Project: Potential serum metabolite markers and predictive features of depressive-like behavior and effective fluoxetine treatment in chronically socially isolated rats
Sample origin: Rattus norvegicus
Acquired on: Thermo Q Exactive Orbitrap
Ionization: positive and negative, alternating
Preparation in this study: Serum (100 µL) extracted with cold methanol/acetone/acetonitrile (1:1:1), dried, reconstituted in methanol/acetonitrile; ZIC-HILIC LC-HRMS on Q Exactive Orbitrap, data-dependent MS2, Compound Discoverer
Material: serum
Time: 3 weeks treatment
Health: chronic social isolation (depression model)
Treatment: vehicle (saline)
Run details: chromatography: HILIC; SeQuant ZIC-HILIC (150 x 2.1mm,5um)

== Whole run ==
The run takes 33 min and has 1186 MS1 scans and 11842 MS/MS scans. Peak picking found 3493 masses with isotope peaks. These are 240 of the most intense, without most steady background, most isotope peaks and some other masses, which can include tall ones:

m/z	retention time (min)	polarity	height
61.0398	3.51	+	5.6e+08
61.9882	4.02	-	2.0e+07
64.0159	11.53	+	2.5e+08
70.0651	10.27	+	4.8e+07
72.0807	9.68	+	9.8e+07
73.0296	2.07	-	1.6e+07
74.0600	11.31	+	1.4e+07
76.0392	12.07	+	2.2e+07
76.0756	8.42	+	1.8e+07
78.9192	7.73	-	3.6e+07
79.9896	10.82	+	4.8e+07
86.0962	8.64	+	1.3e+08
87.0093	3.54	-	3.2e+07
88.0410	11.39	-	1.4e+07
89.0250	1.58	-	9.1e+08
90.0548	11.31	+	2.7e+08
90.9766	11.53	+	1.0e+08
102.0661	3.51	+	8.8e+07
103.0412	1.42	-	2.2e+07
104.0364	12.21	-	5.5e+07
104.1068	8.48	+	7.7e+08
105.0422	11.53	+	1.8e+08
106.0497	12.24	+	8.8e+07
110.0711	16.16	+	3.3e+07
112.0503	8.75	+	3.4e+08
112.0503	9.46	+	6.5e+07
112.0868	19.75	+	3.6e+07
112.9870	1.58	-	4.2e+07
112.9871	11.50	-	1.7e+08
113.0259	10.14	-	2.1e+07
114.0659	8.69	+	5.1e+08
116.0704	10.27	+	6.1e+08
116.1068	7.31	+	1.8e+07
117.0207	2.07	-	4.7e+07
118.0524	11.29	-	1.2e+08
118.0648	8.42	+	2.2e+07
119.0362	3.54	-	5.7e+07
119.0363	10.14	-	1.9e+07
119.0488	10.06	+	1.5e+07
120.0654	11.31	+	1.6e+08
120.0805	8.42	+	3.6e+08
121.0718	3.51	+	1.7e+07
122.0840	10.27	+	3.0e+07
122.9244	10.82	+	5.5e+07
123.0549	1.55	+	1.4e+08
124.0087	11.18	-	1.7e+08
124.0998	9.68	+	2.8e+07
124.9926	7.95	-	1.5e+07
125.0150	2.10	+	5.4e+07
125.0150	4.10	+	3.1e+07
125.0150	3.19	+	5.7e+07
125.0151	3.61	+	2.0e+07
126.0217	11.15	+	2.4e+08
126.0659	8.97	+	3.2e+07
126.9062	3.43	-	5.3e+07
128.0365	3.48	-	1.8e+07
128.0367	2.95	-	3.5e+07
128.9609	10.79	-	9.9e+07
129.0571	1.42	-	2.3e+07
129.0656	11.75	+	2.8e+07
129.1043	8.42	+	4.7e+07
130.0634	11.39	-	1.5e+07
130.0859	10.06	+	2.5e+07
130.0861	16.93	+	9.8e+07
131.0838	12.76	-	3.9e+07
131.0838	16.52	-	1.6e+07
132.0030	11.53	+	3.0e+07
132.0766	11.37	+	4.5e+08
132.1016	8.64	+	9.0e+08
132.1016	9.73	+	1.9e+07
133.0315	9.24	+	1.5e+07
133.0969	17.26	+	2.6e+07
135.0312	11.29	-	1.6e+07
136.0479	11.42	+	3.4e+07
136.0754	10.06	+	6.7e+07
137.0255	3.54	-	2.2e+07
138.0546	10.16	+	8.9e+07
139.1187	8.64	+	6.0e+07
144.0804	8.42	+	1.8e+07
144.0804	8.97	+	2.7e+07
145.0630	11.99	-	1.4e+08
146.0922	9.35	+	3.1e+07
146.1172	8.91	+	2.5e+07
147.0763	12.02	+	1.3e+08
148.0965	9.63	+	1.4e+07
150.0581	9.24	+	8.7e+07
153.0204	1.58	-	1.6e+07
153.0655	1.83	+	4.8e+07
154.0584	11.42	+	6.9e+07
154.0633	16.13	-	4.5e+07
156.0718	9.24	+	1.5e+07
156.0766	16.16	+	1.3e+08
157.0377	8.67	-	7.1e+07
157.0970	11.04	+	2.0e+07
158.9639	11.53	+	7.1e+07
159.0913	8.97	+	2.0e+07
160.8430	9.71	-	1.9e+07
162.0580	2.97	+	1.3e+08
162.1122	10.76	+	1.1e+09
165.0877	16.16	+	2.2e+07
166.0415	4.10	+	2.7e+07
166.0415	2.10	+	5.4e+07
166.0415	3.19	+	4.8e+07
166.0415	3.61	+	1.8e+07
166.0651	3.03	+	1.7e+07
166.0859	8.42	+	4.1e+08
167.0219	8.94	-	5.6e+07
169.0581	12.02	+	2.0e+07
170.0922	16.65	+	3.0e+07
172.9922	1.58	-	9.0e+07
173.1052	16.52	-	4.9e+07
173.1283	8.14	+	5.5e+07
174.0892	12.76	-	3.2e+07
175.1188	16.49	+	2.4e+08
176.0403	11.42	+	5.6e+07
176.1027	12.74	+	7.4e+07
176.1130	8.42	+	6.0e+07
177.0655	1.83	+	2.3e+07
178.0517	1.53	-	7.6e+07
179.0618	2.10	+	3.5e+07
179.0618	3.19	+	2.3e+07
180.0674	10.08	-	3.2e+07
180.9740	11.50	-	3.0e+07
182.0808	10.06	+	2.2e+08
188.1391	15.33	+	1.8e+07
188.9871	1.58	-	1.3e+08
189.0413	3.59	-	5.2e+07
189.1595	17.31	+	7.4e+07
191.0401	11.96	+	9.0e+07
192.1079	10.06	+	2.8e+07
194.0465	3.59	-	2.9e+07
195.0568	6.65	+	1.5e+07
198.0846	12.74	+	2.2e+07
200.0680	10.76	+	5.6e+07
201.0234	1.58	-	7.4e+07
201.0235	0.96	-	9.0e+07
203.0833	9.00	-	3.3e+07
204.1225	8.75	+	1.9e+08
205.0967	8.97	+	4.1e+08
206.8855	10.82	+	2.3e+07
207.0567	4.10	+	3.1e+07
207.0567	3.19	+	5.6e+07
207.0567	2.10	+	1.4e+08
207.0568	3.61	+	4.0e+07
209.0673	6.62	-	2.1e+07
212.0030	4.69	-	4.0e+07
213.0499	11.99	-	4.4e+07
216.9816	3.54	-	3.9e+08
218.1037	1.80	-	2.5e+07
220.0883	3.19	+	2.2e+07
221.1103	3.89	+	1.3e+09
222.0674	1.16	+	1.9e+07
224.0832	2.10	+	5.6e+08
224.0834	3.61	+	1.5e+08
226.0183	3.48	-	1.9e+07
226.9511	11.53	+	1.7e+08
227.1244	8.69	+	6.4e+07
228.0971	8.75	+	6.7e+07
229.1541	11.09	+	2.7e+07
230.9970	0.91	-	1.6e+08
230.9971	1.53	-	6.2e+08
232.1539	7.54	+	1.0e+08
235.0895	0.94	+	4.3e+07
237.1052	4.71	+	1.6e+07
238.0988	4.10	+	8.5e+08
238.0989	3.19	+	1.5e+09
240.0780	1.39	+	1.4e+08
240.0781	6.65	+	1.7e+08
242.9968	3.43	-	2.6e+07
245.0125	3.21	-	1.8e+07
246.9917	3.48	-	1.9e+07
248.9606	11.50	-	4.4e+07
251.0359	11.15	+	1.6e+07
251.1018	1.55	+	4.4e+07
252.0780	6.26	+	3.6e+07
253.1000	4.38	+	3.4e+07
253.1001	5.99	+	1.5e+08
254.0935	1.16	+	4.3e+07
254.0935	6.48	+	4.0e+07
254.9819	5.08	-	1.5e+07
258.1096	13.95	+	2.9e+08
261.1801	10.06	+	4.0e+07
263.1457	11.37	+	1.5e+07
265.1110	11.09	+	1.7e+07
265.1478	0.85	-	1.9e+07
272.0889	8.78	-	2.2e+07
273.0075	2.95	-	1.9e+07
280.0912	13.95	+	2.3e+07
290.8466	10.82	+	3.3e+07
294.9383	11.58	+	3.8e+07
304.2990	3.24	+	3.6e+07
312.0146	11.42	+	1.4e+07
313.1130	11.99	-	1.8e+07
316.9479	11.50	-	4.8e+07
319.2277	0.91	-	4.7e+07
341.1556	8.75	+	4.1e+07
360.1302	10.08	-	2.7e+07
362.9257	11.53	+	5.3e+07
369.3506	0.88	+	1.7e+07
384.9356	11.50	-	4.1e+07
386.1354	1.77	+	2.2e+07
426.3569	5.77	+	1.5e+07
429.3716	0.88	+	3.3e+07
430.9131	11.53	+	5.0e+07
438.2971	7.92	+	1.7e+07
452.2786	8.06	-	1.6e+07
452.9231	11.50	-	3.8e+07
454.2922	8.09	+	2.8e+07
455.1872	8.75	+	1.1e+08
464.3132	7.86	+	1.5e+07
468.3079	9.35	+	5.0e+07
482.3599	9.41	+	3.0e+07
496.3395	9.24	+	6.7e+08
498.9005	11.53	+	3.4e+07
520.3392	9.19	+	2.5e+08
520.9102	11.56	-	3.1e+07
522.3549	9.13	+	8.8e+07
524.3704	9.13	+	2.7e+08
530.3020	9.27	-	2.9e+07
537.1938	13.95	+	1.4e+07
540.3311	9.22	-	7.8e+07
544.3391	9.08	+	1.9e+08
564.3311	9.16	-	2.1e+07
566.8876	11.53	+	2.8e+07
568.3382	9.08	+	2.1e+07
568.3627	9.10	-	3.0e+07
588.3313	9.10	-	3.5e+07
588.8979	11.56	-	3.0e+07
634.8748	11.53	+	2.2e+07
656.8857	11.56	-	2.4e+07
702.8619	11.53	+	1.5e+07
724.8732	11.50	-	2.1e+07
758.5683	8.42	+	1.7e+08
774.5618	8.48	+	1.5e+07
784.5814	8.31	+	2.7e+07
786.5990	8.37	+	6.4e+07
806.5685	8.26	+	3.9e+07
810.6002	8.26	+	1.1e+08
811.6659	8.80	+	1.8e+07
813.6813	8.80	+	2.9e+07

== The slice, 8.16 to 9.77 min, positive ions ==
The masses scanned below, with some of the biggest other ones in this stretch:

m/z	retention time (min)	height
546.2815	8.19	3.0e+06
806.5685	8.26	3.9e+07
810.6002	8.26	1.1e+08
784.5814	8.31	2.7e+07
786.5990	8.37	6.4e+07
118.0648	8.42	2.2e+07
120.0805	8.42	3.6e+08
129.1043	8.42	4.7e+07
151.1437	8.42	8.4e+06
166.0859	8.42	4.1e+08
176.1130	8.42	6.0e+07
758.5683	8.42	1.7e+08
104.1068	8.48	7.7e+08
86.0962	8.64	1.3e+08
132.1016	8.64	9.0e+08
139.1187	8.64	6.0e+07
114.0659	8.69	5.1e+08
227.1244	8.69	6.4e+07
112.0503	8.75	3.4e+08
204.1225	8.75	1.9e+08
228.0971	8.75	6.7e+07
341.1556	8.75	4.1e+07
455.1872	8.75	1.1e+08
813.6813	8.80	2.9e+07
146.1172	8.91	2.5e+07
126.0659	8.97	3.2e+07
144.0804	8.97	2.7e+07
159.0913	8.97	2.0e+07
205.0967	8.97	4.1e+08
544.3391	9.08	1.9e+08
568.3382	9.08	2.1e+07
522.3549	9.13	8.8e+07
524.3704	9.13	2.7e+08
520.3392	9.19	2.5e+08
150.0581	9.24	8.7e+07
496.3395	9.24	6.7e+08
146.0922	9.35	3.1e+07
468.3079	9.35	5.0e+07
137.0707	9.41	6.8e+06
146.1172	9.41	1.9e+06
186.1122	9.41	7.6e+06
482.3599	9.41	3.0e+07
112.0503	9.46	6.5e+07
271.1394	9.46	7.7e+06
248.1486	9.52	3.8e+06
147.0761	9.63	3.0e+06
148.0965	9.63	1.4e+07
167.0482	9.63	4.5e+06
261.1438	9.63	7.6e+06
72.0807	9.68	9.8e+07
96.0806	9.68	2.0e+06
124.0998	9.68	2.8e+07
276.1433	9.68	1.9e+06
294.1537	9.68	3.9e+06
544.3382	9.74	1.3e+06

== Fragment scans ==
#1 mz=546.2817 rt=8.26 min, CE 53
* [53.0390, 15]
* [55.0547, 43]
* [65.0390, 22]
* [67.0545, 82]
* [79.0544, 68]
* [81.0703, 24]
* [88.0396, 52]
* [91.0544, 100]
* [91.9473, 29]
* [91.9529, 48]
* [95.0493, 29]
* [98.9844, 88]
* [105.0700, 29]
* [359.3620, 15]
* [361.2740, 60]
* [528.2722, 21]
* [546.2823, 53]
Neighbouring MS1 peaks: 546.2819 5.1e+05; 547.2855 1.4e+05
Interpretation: Ion C26H45NO9P+, likely [M+H]+ of C26H44NO9P; structure open.
Peak assignments: 546.2823 = C26H45NO9P+ (precursor) | 528.2722 = C26H43NO8P+ (H2O lost) | 361.2740 = C23H37O3+ | 105.0700 = C8H9+ | 98.9844 = H4O4P+ | 95.0493 = C6H7O+ | 91.0544 = C7H7+ | 88.0396 = C3H6NO2+ | 81.0703 = C6H9+ | 79.0544 = C6H7+ | 67.0545 = C5H7+ | 65.0390 = C5H5+ | 55.0547 = C4H7+ | 53.0390 = C4H5+

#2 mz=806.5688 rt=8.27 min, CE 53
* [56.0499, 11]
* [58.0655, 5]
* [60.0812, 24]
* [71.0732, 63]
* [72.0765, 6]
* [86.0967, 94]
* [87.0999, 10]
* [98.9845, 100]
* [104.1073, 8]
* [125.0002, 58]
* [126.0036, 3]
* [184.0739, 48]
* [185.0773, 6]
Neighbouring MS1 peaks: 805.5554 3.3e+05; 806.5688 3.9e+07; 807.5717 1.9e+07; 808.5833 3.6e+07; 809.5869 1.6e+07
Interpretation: Lipid PC 38:6 (C46H80NO8P, [M+H]+); chains and positions are not fixed.
Peak assignments: 184.0739 = C5H15NO4P+ | 125.0002 = C2H6O4P+ | 104.1073 = C5H14NO+ | 98.9845 = H4O4P+ | 86.0967 = C5H12N+ | 60.0812 = C3H10N+ | 58.0655 = C3H8N+ | 56.0499 = C3H6N+

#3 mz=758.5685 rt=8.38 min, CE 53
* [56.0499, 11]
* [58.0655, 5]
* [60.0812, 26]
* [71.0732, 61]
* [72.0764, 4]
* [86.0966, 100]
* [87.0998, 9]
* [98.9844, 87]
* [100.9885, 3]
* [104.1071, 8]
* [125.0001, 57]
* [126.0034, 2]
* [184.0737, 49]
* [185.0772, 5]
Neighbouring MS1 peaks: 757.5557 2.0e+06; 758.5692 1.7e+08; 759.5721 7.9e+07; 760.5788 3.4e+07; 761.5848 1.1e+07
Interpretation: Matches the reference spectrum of PC 34:2: C42H80NO8P, ion [M+H]+. Compound class: phosphatidylcholine.
Peak assignments: 184.0737 = C5H15NO4P+ | 125.0001 = C2H6O4P+ | 104.1071 = C5H14NO+ | 98.9844 = H4O4P+ | 86.0966 = C5H12N+

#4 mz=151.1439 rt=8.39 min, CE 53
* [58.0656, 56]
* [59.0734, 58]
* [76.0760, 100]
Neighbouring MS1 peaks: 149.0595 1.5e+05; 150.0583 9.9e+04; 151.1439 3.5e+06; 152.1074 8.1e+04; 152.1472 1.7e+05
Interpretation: Composition C6H19N2O2+; not identified further. Likely class: Organonitrogen compounds.
Peak assignments: 76.0760 = C3H10NO+ (C3H9NO lost) | 58.0656 = C3H8N+

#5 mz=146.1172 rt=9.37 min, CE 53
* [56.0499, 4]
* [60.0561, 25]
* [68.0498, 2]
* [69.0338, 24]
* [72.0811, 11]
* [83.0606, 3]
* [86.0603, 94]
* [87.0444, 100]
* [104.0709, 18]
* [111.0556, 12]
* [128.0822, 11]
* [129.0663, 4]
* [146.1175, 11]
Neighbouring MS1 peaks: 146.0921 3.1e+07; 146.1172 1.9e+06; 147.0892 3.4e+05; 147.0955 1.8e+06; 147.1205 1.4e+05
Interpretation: Composition C7H16NO2+; not identified further. Possibly formed in the source.
Peak assignments: 146.1175 = C7H16NO2+ (precursor) | 104.0709 = C4H10NO2+ (C3H6 lost) | 87.0444 = C4H7O2+ (C3H9N lost) | 86.0603 = C4H8NO+ (C3H8O lost) | 72.0811 = C4H10N+ (C3H6O2 lost) | 69.0338 = C4H5O+ | 56.0499 = C3H6N+ (C4H10O2 lost)

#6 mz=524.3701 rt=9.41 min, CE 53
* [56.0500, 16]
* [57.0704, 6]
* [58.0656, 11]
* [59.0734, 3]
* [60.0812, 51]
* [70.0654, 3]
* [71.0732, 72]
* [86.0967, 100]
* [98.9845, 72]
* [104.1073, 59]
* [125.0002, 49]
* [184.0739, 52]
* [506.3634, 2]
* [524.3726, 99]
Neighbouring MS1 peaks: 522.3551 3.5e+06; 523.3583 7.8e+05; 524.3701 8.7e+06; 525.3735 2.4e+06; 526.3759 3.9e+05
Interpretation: Fragments are those of a lysophosphatidylcholine. Mass fits LPC 18:0, C26H54NO7P, as [M+H]+. Branching and the place of the chain on the backbone are not determined.
Peak assignments: 524.3726 = C26H55NO7P+ (precursor) | 184.0739 = C5H15NO4P+ | 125.0002 = C2H6O4P+ | 104.1073 = C5H14NO+ | 98.9845 = H4O4P+ | 86.0967 = C5H12N+ | 60.0812 = C3H10N+ | 58.0656 = C3H8N+ | 57.0704 = C4H9+ | 56.0500 = C3H6N+

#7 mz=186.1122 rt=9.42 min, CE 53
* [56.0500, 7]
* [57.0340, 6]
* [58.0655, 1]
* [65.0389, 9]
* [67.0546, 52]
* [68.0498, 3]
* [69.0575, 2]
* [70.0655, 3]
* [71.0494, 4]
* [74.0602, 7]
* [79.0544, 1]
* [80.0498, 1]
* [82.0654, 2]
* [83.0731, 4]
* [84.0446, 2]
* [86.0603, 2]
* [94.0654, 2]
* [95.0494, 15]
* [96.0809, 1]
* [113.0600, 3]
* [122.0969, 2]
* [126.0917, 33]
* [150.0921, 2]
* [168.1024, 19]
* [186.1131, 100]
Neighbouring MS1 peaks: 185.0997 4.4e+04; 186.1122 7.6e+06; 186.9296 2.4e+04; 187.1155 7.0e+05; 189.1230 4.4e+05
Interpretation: Composition C9H16NO3+; not identified further.
Peak assignments: 186.1131 = C9H16NO3+ (precursor) | 168.1024 = C9H14NO2+ (H2O lost) | 126.0917 = C7H12NO+ (C2H4O2 lost) | 113.0600 = C6H9O2+ (C3H7NO lost) | 95.0494 = C6H7O+ (C3H9NO2 lost) | 86.0603 = C4H8NO+ | 82.0654 = C5H8N+ | 74.0602 = C3H8NO+ | 71.0494 = C4H7O+ | 70.0655 = C4H8N+ | 68.0498 = C4H6N+ | 67.0546 = C5H7+ | 65.0389 = C5H5+ | 57.0340 = C3H5O+ | 56.0500 = C3H6N+

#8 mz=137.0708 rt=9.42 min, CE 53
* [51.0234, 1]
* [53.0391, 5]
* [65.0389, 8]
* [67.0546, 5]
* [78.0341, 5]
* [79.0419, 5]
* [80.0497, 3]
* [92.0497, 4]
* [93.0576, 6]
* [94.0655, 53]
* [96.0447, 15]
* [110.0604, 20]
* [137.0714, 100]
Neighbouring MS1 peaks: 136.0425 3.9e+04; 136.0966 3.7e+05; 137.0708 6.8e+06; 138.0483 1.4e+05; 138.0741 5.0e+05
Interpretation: Level 2: 1-Methylnicotinamide | C7H9N2O | [M]+ | C[n+]1cccc(C(N)=O)c1. Class: Organoheterocyclic compounds / Pyridines and derivatives.
Peak assignments: 137.0714 = C7H9N2O+ (precursor) | 110.0604 = C6H8NO+ (HCN lost) | 96.0447 = C5H6NO+ (C2H3N lost) | 94.0655 = C6H8N+ (HNCO lost) | 93.0576 = C6H7N+• | 92.0497 = C6H6N+ (CH3NO lost) | 80.0497 = C5H6N+ (C2H3NO lost) | 78.0341 = C5H4N+ (C2H5NO lost) | 67.0546 = C5H7+ (C2H2N2O lost) | 65.0389 = C5H5+ (C2H4N2O lost) | 53.0391 = C4H5+ (C3H4N2O lost) | 51.0234 = C4H3+ (C3H6N2O lost)

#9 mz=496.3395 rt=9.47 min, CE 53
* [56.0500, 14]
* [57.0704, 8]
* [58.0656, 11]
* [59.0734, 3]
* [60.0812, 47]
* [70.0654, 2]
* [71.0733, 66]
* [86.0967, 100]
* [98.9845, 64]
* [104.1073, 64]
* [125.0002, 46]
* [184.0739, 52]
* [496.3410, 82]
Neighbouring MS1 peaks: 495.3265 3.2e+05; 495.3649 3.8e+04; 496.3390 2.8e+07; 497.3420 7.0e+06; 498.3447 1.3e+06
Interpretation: LPC 16:0, C24H50NO7P, [M+H]+; lysophosphatidylcholine by its class-specific fragments.
Peak assignments: 496.3410 = C24H51NO7P+ (precursor) | 184.0739 = C5H15NO4P+ | 125.0002 = C2H6O4P+ | 104.1073 = C5H14NO+ | 98.9845 = H4O4P+ | 86.0967 = C5H12N+ | 60.0812 = C3H10N+ | 58.0656 = C3H8N+ | 57.0704 = C4H9+ | 56.0500 = C3H6N+

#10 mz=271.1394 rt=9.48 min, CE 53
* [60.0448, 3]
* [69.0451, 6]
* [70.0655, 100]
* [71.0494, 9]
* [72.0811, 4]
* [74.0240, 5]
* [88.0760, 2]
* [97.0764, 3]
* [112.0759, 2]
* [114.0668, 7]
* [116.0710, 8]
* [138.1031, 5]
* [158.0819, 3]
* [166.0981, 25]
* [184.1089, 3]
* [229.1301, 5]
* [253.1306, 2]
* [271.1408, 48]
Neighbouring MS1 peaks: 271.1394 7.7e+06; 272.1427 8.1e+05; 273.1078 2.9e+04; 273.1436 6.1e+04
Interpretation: Ion C11H19N4O4+, likely [M+H]+ of C11H18N4O4; structure open. Likely class: Carboxylic acids and derivatives.
Peak assignments: 271.1408 = C11H19N4O4+ (precursor) | 229.1301 = C9H17N4O3+ (C2H2O lost) | 166.0981 = C8H12N3O+ | 138.1031 = C7H12N3+ | 116.0710 = C5H10NO2+ | 114.0668 = C4H8N3O+ | 74.0240 = C2H4NO2+ | 71.0494 = C4H7O+ | 70.0655 = C4H8N+ | 69.0451 = C3H5N2+
Possible structures for C11H18N4O4 [M+H]+ (probability): CC(=O)NC(CCCN=C1NC(=O)C(C)N1)C(=O)O (in silico) 0.16 | something else 0.84

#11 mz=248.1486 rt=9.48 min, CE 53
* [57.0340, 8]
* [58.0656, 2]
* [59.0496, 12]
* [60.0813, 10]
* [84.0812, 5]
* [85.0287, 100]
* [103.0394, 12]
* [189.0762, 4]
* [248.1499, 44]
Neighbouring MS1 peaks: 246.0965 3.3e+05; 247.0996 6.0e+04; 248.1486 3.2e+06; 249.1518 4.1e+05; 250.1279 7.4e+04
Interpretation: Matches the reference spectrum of CAR 4:0;O: C11H21NO5, ion [M+H]+. Only the carbons, unsaturation and extra oxygens of the chain are known. Compound class: acylcarnitine.
Peak assignments: 248.1499 = C11H22NO5+ (precursor) | 189.0762 = C8H13O5+ (C3H9N lost) | 103.0394 = C4H7O3+ | 85.0287 = C4H5O2+ | 60.0813 = C3H10N+

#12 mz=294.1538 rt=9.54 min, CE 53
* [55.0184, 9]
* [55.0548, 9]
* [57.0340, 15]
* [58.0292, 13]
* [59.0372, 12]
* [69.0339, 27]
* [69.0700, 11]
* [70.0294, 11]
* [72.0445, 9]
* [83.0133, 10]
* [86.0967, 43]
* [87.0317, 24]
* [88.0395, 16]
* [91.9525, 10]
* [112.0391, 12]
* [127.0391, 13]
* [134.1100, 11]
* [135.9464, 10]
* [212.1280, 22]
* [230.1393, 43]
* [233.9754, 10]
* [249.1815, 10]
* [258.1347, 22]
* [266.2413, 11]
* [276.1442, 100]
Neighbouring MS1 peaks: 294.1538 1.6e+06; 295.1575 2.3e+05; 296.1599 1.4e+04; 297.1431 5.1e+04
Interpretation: Ion C12H24NO7+, likely [M+H]+ of C12H23NO7; structure open.
Peak assignments: 276.1442 = C12H22NO6+ (H2O lost) | 258.1347 = C12H20NO5+ (2 H2O lost) | 230.1393 = C11H20NO4+ (CH2O2 + H2O lost) | 212.1280 = C11H18NO3+ | 134.1100 = C10H14+• | 127.0391 = C6H7O3+ | 112.0391 = C5H6NO2+ | 88.0395 = C3H6NO2+ | 86.0967 = C5H12N+ | 83.0133 = C4H3O2+ | 72.0445 = C3H6NO+ | 70.0294 = C3H4NO+ | 69.0700 = C5H9+ | 69.0339 = C4H5O+ | 58.0292 = C2H4NO+ | 57.0340 = C3H5O+ | 55.0548 = C4H7+ | 55.0184 = C3H3O+
Possible structures for C12H23NO7 [M+H]+ (probability): CC(C)CC(NC(C=O)C(O)C(O)C(O)CO)C(=O)O 0.15 | CCC(C)C(NC(C=O)C(O)C(O)C(O)CO)C(=O)O (in silico) 0.05 | something else 0.80

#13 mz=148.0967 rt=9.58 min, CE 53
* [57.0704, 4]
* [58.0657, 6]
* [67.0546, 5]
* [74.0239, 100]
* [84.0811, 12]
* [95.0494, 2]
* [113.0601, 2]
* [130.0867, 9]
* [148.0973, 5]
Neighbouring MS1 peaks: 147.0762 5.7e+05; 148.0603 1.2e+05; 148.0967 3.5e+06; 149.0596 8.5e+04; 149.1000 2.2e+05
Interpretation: [M+H]+, C6H13NO3, CC(O)C(C)C(N)C(=O)O, Hydroxyisoleucine [level 2]. Belongs to Carboxylic acids and derivatives.
Peak assignments: 148.0973 = C6H14NO3+ (precursor) | 130.0867 = C6H12NO2+ (H2O lost) | 113.0601 = C6H9O2+ (H2O + NH3 lost) | 95.0494 = C6H7O+ (2 H2O + NH3 lost) | 84.0811 = C5H10N+ (CH2O2 + H2O lost) | 74.0239 = C2H4NO2+ (C4H10O lost) | 67.0546 = C5H7+ | 58.0657 = C3H8N+ (C3H6O3 lost) | 57.0704 = C4H9+ (C2H5NO3 lost)

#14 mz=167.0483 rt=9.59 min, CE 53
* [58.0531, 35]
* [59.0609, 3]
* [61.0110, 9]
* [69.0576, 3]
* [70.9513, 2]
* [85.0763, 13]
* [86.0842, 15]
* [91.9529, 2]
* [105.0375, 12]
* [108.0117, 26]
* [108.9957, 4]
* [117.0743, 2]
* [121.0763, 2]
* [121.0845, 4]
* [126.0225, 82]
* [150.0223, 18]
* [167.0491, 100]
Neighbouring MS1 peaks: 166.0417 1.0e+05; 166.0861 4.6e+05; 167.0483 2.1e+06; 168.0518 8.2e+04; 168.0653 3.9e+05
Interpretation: Composition C4H11N2O3S+; not identified further. Likely class: Organic sulfonic acids and derivatives.
Peak assignments: 167.0491 = C4H11N2O3S+ (precursor) | 150.0223 = C4H8NO3S+ (NH3 lost) | 126.0225 = C2H8NO3S+ (C2H3N lost) | 108.9957 = C2H5O3S+ (C2H6N2 lost) | 108.0117 = C2H6NO2S+ (C2H5NO lost) | 85.0763 = C4H9N2+ (H2O3S lost) | 61.0110 = C2H5S+

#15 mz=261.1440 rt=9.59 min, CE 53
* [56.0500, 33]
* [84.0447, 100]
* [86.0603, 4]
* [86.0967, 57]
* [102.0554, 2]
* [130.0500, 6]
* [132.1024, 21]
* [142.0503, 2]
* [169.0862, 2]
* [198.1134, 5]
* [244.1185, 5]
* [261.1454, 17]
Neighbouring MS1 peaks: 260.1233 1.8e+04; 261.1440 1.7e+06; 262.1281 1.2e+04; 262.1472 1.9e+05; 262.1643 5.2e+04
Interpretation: Formula C11H20N2O5, ion [M+H]+. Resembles gamma-Glutamylleucine (CC(C)CC(NC(=O)CCC(N)C(=O)O)C(=O)O) but not peak for peak; possibly an isomer. Compound class: Carboxylic acids and derivatives.
Peak assignments: 261.1454 = C11H21N2O5+ (precursor) | 244.1185 = C11H18NO5+ (NH3 lost) | 198.1134 = C10H16NO3+ (CH5NO2 lost) | 169.0862 = C9H13O3+ (C2H8N2O2 lost) | 142.0503 = C6H8NO3+ | 132.1024 = C6H14NO2+ | 130.0500 = C5H8NO3+ | 102.0554 = C4H8NO2+ | 86.0967 = C5H12N+ | 86.0603 = C4H8NO+ | 84.0447 = C4H6NO+ | 56.0500 = C3H6N+

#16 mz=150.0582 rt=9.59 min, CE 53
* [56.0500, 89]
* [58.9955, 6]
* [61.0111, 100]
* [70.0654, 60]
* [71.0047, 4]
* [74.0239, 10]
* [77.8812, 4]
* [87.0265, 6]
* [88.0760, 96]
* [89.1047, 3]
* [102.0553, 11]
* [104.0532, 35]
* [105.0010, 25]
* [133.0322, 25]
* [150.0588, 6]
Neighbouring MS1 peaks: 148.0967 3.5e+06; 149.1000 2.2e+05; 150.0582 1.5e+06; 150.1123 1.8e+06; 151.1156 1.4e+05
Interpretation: [M+H]+ of C5H11NO2S. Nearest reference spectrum Methionine, CSCCC(N)C(=O)O; the fit is partial, so an isomer is as likely. (Organic acids and derivatives / Carboxylic acids and derivatives).
Peak assignments: 150.0588 = C5H12NO2S+ (precursor) | 133.0322 = C5H9O2S+ (NH3 lost) | 104.0532 = C4H10NS+ (CH2O2 lost) | 102.0553 = C4H8NO2+ (CH4S lost) | 87.0265 = C4H7S+ (CH5NO2 lost) | 70.0654 = C4H8N+ (CH4O2S lost) | 61.0111 = C2H5S+ (C3H7NO2 lost) | 58.9955 = C2H3S+ (C3H9NO2 lost) | 56.0500 = C3H6N+ (C2H6O2S lost)

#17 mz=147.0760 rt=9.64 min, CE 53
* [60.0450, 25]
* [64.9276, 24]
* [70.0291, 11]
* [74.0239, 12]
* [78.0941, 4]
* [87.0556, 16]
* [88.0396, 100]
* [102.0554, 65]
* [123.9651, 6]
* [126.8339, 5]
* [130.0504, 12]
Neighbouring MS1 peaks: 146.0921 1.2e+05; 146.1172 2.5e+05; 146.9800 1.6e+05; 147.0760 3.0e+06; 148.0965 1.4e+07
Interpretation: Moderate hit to Asparagine methyl ester, COC(=O)C(N)CC(N)=O; C5H10N2O3 as [M+H]+. The formula is firmer than the structure. Class: Carboxylic acids and derivatives.
Peak assignments: 130.0504 = C5H8NO3+ (NH3 lost) | 102.0554 = C4H8NO2+ (CH3NO lost) | 88.0396 = C3H6NO2+ (C2H5NO lost) | 87.0556 = C3H7N2O+ (C2H4O2 lost) | 70.0291 = C3H4NO+ (C2H7NO2 lost) | 60.0450 = C2H6NO+ (C3H5NO2 lost)

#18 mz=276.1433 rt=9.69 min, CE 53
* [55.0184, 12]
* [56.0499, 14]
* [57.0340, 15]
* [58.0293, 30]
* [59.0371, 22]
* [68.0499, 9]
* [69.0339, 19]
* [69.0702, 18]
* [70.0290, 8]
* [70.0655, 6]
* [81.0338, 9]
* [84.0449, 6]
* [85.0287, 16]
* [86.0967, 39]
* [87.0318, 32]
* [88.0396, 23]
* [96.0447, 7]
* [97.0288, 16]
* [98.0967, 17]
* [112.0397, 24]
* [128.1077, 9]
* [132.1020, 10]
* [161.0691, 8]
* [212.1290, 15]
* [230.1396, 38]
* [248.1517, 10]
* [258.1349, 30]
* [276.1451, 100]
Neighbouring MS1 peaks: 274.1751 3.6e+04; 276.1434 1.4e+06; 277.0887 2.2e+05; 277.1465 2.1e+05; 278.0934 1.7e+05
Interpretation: Elutes with scan 12, and together they fit one molecule, C12H23NO7, as [M+H]+ there and [M+H-H2O]+ here. The ion is then C12H22NO6+.
Peak assignments: 276.1451 = C12H22NO6+ (precursor) | 258.1349 = C12H20NO5+ (H2O lost) | 230.1396 = C11H20NO4+ (CH2O2 lost) | 212.1290 = C11H18NO3+ (CH2O2 + H2O lost) | 132.1020 = C6H14NO2+ | 128.1077 = C7H14NO+ | 112.0397 = C5H6NO2+ | 98.0967 = C6H12N+ | 97.0288 = C5H5O2+ | 96.0447 = C5H6NO+ | 88.0396 = C3H6NO2+ | 86.0967 = C5H12N+ | 85.0287 = C4H5O2+ | 84.0449 = C4H6NO+ | 81.0338 = C5H5O+ | 70.0655 = C4H8N+ | 70.0290 = C3H4NO+ | 69.0702 = C5H9+ | 69.0339 = C4H5O+ | 68.0499 = C4H6N+ | 58.0293 = C2H4NO+ | 57.0340 = C3H5O+ | 56.0499 = C3H6N+ | 55.0184 = C3H3O+
Possible structures for C12H23NO7 [M+H-H2O]+ (probability): CC(C)CC(NC(C=O)C(O)C(O)C(O)CO)C(=O)O 0.07 | CCC(C)C(NC(C=O)C(O)C(O)C(O)CO)C(=O)O (in silico) 0.05 | something else 0.88

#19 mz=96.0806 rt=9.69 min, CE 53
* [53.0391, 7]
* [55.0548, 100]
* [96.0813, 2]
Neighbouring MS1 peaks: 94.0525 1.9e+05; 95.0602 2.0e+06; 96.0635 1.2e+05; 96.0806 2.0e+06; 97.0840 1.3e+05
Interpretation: Composition C6H10N+; not identified further.
Peak assignments: 96.0813 = C6H10N+ (precursor) | 55.0548 = C4H7+ (C2H3N lost) | 53.0391 = C4H5+ (C2H5N lost)

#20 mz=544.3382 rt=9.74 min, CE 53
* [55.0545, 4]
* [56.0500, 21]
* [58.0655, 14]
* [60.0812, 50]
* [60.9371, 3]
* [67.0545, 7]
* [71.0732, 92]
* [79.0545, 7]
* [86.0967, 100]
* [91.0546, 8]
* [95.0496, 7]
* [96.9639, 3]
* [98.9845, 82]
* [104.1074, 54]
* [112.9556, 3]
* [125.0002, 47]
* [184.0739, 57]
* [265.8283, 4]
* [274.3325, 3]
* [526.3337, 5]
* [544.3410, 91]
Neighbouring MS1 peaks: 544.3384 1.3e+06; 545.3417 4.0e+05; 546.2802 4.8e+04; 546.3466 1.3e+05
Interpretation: lysophosphatidylcholine; LPC 20:4; C28H50NO7P; [M+H]+. The chain is known only by its carbons and double bonds.
Peak assignments: 544.3410 = C28H51NO7P+ (precursor) | 184.0739 = C5H15NO4P+ | 125.0002 = C2H6O4P+ | 104.1074 = C5H14NO+ | 98.9845 = H4O4P+ | 95.0496 = C6H7O+ | 91.0546 = C7H7+ | 86.0967 = C5H12N+ | 79.0545 = C6H7+ | 67.0545 = C5H7+ | 60.0812 = C3H10N+ | 58.0655 = C3H8N+ | 56.0500 = C3H6N+

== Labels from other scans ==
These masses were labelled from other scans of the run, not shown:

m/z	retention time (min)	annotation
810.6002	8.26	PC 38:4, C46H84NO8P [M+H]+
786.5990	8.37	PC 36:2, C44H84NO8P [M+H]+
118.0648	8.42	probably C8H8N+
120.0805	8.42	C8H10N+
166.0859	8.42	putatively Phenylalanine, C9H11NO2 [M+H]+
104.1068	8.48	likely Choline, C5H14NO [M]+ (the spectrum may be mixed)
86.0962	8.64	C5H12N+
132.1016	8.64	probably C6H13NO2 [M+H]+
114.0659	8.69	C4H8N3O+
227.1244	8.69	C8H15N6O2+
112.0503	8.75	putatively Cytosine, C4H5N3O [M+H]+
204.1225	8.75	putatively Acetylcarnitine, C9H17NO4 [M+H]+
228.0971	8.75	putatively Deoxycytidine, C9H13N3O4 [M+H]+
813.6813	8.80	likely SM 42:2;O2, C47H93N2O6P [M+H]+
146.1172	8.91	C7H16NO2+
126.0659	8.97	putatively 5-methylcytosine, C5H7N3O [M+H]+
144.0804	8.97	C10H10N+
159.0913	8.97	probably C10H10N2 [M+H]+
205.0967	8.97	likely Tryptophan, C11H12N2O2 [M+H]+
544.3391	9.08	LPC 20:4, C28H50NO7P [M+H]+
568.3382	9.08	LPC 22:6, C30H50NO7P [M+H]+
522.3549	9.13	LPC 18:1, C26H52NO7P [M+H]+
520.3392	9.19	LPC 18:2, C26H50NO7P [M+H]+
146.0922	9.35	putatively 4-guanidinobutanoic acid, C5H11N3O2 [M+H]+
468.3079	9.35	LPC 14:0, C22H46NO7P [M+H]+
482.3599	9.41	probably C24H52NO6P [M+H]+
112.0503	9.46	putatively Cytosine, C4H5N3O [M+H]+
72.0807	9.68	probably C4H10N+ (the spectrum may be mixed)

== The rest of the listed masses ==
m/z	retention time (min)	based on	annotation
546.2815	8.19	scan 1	probably C26H44NO9P [M+H]+
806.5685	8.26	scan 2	PC 38:6, C46H80NO8P [M+H]+
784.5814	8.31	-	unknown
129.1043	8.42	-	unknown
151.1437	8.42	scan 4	C6H19N2O2+
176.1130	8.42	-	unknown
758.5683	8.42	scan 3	putatively PC 34:2, C42H80NO8P [M+H]+
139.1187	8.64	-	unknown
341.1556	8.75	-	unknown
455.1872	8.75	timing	probably [2M+H]+ of the molecule that gives 228.0971 (putatively Deoxycytidine)
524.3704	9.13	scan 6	LPC 18:0, C26H54NO7P [M+H]+
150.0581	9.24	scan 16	tentatively Methionine or an isomer, C5H11NO2S [M+H]+
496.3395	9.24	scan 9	LPC 16:0, C24H50NO7P [M+H]+
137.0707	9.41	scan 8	putatively 1-Methylnicotinamide, C7H9N2O [M]+
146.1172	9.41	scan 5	C7H16NO2+
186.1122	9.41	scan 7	C9H16NO3+
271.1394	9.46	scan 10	probably C11H18N4O4 [M+H]+
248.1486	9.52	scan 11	putatively CAR 4:0;O, C11H21NO5 [M+H]+
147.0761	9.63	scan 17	tentatively Asparagine methyl ester or an isomer, C5H10N2O3 [M+H]+
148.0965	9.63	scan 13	putatively Hydroxyisoleucine, C6H13NO3 [M+H]+
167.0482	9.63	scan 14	C4H11N2O3S+
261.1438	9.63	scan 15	tentatively gamma-Glutamylleucine or an isomer, C11H20N2O5 [M+H]+
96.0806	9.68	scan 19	C6H10N+
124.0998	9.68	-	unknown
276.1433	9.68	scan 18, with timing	probably [M+H-H2O]+ of the molecule that gives 294.1537 (C12H23NO7)
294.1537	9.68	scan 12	probably C12H23NO7 [M+H]+
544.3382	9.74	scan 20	LPC 20:4, C28H50NO7P [M+H]+

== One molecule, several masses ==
- At 8.75 min, 2 masses probably come from one molecule, putatively Deoxycytidine (C9H13N3O4): 228.0971 [M+H]+ and 455.1872 [2M+H]+.
- At 9.68 min, 2 masses probably come from one molecule, C12H23NO7: 294.1537 [M+H]+ and 276.1433 [M+H-H2O]+.